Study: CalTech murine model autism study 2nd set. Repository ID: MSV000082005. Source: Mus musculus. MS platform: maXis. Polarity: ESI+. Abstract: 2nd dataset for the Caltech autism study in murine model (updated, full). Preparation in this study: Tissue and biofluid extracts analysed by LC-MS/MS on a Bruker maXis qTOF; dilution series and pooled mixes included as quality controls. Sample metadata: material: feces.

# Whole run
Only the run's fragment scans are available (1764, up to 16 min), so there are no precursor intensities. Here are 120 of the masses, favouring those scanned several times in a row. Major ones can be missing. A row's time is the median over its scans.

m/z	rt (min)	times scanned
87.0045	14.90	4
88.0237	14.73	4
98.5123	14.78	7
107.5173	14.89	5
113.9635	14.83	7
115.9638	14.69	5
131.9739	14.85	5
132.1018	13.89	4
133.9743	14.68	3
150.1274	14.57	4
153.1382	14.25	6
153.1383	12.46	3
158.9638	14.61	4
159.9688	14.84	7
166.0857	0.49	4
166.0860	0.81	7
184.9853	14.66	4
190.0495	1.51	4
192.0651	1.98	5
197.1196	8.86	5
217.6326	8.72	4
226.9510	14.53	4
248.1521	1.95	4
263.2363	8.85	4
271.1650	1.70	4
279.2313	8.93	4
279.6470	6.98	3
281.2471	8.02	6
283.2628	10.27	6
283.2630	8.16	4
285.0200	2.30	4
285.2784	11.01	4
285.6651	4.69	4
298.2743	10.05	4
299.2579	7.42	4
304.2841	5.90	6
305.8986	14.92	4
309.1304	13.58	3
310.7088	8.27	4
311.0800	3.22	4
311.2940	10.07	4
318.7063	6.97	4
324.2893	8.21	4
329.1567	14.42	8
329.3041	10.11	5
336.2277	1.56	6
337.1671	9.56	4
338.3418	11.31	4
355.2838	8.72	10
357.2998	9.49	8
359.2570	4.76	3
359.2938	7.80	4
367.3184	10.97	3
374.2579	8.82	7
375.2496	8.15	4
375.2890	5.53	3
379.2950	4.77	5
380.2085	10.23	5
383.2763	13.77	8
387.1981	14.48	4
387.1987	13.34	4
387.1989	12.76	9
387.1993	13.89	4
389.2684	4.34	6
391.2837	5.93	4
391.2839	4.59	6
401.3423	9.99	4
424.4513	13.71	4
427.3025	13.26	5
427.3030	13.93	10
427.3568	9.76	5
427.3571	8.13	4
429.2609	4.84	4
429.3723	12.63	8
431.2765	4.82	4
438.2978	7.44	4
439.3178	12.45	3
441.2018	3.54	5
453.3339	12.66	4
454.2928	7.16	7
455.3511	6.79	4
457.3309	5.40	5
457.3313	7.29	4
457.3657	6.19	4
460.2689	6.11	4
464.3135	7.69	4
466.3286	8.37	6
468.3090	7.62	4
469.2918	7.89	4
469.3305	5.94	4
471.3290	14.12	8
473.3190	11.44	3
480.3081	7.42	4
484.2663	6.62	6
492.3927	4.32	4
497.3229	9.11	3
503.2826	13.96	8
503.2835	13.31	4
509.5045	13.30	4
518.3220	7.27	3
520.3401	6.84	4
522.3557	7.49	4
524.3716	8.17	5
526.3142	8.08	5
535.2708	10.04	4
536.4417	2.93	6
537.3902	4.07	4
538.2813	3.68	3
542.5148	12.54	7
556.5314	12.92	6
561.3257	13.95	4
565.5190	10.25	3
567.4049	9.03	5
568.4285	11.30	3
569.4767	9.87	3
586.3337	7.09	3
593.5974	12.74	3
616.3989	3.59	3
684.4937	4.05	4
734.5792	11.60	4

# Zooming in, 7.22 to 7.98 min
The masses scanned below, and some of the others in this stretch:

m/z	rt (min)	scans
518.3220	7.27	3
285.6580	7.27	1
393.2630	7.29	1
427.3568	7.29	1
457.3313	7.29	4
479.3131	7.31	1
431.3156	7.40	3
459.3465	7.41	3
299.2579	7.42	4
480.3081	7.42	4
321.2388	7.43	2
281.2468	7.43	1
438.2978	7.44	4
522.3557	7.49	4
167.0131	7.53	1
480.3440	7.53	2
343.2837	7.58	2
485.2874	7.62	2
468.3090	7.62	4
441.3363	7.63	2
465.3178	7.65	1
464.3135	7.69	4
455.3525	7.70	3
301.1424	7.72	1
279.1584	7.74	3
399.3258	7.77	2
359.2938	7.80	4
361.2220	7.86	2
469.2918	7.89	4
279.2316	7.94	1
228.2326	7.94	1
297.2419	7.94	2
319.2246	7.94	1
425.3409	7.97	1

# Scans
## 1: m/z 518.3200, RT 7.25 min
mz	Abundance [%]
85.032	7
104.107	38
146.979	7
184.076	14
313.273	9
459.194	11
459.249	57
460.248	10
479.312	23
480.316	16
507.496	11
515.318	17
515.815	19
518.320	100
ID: A weak lead: LPC 16:0, C24H50NO7P, [M+Na]+. (p = 0.58).
Assigned peaks:
  m/z 104.107 C5H14NO+
  m/z 184.076 C12H10NO+
  m/z 313.273 C19H37O3+
  m/z 459.249 C21H41NaO7P+ (loss of C3H9N)
  m/z 518.320 C24H50NNaO7P+ (precursor)

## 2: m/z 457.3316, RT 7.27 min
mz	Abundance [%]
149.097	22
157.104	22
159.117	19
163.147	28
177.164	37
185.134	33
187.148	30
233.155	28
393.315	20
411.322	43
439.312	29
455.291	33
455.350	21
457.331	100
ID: The ion is C29H45O4+.

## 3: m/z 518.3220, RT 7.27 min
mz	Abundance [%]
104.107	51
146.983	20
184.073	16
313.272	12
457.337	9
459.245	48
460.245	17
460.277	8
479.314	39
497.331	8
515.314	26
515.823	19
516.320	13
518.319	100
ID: Probably LPC 16:0, C24H50NO7P, as [M+Na]+. (p = 0.89).
Assigned peaks:
  m/z 104.107 C5H14NO+
  m/z 146.983 C2H5NaO4P+
  m/z 313.272 C19H37O3+
  m/z 459.245 C21H41NaO7P+ (loss of C3H9N)
  m/z 460.245 C20H40NNaO7P+ (loss of C4H10)
  m/z 460.277 C21H44NNaO6P+ (loss of C3H6O)
  m/z 518.319 C24H50NNaO7P+ (precursor)

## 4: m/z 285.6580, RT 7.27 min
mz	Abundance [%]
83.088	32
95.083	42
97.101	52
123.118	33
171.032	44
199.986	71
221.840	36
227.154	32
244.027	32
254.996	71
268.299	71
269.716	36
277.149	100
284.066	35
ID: No confident match or formula.

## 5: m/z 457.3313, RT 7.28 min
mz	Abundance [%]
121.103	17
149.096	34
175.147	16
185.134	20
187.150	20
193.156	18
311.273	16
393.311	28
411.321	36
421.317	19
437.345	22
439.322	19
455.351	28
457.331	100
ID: Best ion formula, uncertain: C29H45O4+.

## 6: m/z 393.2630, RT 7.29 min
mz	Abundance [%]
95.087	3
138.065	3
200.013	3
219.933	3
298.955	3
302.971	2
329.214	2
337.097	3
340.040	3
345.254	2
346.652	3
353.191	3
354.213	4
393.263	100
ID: Best ion formula, uncertain: C21H38NaO5+. This ion alone may not settle the call.

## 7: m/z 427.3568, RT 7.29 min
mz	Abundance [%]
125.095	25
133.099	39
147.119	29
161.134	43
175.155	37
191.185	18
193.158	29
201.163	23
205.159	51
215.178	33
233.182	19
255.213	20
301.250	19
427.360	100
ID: Best ion formula, uncertain: C29H47O2+.

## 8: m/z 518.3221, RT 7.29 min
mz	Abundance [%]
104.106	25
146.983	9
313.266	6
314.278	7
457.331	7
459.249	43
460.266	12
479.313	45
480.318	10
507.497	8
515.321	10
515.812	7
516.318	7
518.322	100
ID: A weak lead: LPC 16:0, C24H50NO7P, [M+Na]+. (p = 0.65).
Assigned peaks:
  m/z 146.983 C2H5NaO4P+
  m/z 459.249 C21H41NaO7P+ (loss of C3H9N)

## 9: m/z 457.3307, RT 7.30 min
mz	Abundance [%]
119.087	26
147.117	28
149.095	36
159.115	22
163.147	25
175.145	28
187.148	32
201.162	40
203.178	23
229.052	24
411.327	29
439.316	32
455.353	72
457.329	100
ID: The ion is C29H45O4+.

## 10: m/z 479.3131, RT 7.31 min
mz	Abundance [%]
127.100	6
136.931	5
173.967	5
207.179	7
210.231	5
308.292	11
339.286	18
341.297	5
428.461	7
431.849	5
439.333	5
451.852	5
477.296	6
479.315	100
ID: Comes out with scan 3, and together they fit one molecule, C24H50NO7P, as [M+Na]+ there and [M+H-NH3]+ here. Going by this scan only: The ion is C29H44NaO4+. This ion alone may not settle the call.

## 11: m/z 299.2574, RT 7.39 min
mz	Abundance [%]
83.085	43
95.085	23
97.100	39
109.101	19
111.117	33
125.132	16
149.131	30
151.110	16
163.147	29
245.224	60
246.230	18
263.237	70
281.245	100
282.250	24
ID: The ion is C18H35O3+. A better scan would help confirm this.

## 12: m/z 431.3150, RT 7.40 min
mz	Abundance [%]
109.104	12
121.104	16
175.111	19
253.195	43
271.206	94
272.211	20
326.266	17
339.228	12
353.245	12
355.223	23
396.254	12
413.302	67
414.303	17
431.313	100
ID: The ion is C27H43O4+.

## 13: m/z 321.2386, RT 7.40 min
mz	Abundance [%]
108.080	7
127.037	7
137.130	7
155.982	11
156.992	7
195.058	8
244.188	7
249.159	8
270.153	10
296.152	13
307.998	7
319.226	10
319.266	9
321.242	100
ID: The ion is C18H34NaO3+. This ion alone may not settle the call.

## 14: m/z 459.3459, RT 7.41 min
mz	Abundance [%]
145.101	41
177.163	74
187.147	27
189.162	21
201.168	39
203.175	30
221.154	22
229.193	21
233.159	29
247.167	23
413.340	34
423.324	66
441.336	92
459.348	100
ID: Best ion formula, uncertain: C29H47O4+.

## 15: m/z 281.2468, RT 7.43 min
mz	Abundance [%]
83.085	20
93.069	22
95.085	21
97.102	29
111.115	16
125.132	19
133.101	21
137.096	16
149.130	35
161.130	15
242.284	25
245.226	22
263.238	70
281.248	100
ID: The ion is C18H33O2+.

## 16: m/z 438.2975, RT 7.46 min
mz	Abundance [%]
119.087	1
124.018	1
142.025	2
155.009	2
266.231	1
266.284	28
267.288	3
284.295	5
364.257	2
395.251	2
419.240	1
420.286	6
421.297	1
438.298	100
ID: Probably LPE O-16:1, C21H44NO6P, as [M+H]+. (p = 0.75).
Assigned peaks:
  m/z 119.087 C9H11+
  m/z 155.009 C3H8O5P+
  m/z 266.284 C18H36N+ (loss of C3H9O6P)
  m/z 284.295 C18H38NO+ (loss of C3H7O5P)
  m/z 420.286 C21H43NO5P+ (loss of H2O)
  m/z 438.298 C21H45NO6P+ (precursor)

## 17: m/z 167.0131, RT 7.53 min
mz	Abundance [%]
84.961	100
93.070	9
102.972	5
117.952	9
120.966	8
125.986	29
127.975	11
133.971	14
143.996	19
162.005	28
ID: Reads as inorganic or metal-containing ion. (p = 0.80)

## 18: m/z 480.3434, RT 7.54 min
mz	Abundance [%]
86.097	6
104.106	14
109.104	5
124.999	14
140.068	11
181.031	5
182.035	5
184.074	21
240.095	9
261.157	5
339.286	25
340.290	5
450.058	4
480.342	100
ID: Best ion formula, uncertain: C24H51NO6P+.

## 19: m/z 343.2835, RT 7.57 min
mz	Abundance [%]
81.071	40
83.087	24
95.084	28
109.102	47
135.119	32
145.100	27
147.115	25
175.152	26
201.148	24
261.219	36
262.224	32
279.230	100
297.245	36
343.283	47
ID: The ion is C20H39O4+. A better scan would help confirm this.

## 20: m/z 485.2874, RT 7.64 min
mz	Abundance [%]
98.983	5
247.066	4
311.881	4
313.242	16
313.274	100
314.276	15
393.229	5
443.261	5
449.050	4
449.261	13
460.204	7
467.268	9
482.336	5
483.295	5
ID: Probably LPG 16:0, C22H45O9P, as [M+H]+. (p = 0.75).
Assigned peaks:
  m/z 98.983 H4O4P+
  m/z 313.274 C19H37O3+ (loss of C3H9O6P)

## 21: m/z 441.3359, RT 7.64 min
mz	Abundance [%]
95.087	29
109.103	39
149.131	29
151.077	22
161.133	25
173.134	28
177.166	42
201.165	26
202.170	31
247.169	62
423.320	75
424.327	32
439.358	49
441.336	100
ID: The ion is C29H45O3+. A better scan would help confirm this.

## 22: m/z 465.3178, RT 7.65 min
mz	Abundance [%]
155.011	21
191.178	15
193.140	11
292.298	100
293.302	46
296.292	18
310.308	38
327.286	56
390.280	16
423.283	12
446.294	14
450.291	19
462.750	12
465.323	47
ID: Best ion formula, uncertain: C23H47NO6P+. What was isolated is the M+1 isotope of that ion.

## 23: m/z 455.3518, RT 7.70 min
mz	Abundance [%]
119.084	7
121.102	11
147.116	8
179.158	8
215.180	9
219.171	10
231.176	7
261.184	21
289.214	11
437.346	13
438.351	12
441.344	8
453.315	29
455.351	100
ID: The ion is C30H47O3+. A better scan would help confirm this.

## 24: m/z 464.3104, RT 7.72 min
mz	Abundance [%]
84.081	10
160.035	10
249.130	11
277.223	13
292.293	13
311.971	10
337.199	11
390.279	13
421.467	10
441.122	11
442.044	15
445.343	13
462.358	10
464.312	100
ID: The ion is C23H47NO6P+. A better scan would help confirm this.

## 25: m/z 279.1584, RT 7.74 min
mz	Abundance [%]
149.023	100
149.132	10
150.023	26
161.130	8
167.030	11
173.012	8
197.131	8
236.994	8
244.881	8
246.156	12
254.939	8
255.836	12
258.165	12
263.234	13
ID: C16H23O4+; most likely C16H22O4 as [M+H]+. No structure assigned. (p = 0.90). Class: Benzene and substituted derivatives.
Assigned peaks:
  m/z 149.023 C8H5O3+ (loss of C8H18O)
  m/z 149.132 C11H17+ (loss of C5H6O4)

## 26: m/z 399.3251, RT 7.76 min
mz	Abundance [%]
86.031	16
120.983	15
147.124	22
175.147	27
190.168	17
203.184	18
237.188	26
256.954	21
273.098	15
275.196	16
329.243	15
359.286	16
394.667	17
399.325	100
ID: Best ion formula, uncertain: C27H43O2+. Much of the strong signal is not assigned to this ion.

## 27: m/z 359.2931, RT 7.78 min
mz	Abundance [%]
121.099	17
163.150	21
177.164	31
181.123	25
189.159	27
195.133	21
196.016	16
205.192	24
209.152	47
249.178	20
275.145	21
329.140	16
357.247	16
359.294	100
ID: Best ion formula, uncertain: C24H39O2+. A better scan would help confirm this. Much of the strong signal is not assigned to this ion.

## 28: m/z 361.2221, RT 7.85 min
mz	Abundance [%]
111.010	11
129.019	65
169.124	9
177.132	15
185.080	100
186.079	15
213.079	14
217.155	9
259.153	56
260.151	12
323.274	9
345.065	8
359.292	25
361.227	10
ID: [M+H]+ of C18H32O7; best candidate, uncertain: Tributyl citrate, CCCCOC(=O)CC(O)(CC(=O)OCCCC)C(=O)OCCCC. (p = 0.54). Class: Carboxylic acids and derivatives.
Structure candidates for C18H32O7 [M+H]+, most likely first:
  Tributyl citrate, CCCCOC(=O)CC(O)(CC(=O)OCCCC)C(=O)OCCCC (54%)
  CCCCOC(=O)CC(O)(CC(=O)OCC(C)C)C(=O)OCCCC (26%)
  CCCCOC(=O)CC(O)(CC(=O)OCC(C)C)C(=O)OCC(C)C (5%)
  tris(2-methylpropyl) 2-hydroxypropane-1,2,3-tricarboxylate, CC(C)COC(=O)CC(O)(CC(=O)OCC(C)C)C(=O)OCC(C)C (5%)
  not listed (10%)
Assigned peaks:
  m/z 129.019 C5H5O4+
  m/z 185.080 C9H13O4+ (loss of C9H20O3)
  m/z 259.153 C13H23O5+ (loss of C5H10O2)

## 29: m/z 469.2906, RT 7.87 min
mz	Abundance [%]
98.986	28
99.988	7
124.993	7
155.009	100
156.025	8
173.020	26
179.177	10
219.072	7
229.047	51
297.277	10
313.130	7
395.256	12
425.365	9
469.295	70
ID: Probably LPG O-16:1, C22H45O8P, as [M+H]+. A better scan would help confirm this. (p = 0.87).
Assigned peaks:
  m/z 155.009 C3H8O5P+
  m/z 173.020 C3H10O6P+
  m/z 229.047 C6H14O7P+
  m/z 395.256 C19H40O6P+ (loss of C3H6O2)
  m/z 469.295 C22H46O8P+ (precursor)

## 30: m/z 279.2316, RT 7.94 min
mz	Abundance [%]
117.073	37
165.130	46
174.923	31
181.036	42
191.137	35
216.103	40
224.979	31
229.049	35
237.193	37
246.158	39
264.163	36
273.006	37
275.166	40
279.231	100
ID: The ion is C18H31O2+. A better scan would help confirm this. Much of the strong signal is not assigned to this ion.

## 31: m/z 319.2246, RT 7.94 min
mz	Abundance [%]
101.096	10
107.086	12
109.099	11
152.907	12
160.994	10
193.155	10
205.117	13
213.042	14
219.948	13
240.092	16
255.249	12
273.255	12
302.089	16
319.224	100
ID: The ion is C18H32NaO3+. This ion alone may not settle the call.

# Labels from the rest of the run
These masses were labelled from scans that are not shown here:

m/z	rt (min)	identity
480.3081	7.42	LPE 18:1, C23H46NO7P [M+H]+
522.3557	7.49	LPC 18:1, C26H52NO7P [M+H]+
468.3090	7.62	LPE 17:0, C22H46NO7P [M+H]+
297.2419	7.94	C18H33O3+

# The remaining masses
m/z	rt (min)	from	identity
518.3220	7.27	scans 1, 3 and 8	likely LPC 16:0, C24H50NO7P [M+Na]+
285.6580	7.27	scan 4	unlabelled
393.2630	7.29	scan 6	tentatively C21H38NaO5+
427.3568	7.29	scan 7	tentatively C29H47O2+
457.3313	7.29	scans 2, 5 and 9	probably C29H45O4+
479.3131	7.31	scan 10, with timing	probably C29H44NaO4+, though it may just be [M+H-NH3]+ of the molecule that gives 518.3220 (likely LPC 16:0)
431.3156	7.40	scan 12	probably C27H43O4+
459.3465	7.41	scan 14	tentatively C29H47O4+
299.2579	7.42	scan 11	probably C18H35O3+
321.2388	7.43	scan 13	probably C18H34NaO3+
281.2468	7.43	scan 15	probably C18H33O2+
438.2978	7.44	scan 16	likely LPE O-16:1, C21H44NO6P [M+H]+
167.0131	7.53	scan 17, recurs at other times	probably an inorganic or metal-containing ion (perhaps background, or a peak's tail)
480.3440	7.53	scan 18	tentatively C24H51NO6P+
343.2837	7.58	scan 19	probably C20H39O4+
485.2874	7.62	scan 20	likely LPG 16:0, C22H45O9P [M+H]+
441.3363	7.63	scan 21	probably C29H45O3+
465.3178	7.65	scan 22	perhaps an isotope peak of C23H47NO6P+
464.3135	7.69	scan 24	probably C23H47NO6P+
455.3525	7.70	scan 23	probably C30H47O3+
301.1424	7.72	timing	probably [M+Na]+ of the molecule that gives 279.1584 (C16H22O4)
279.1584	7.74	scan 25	probably C16H22O4 [M+H]+
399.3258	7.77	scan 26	tentatively C27H43O2+ (the spectrum may be mixed)
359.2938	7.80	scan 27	tentatively C24H39O2+ (the spectrum may be mixed)
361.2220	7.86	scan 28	tentatively Tributyl citrate, C18H32O7 [M+H]+, usually a lab contaminant
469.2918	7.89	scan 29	likely LPG O-16:1, C22H45O8P [M+H]+
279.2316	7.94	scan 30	probably C18H31O2+ (the spectrum may be mixed)
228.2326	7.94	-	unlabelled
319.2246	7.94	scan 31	probably C18H32NaO3+
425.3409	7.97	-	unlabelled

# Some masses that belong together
- At 7.74 min, 2 masses probably come from one molecule, C16H22O4: 279.1584 [M+H]+ and 301.1424 [M+Na]+.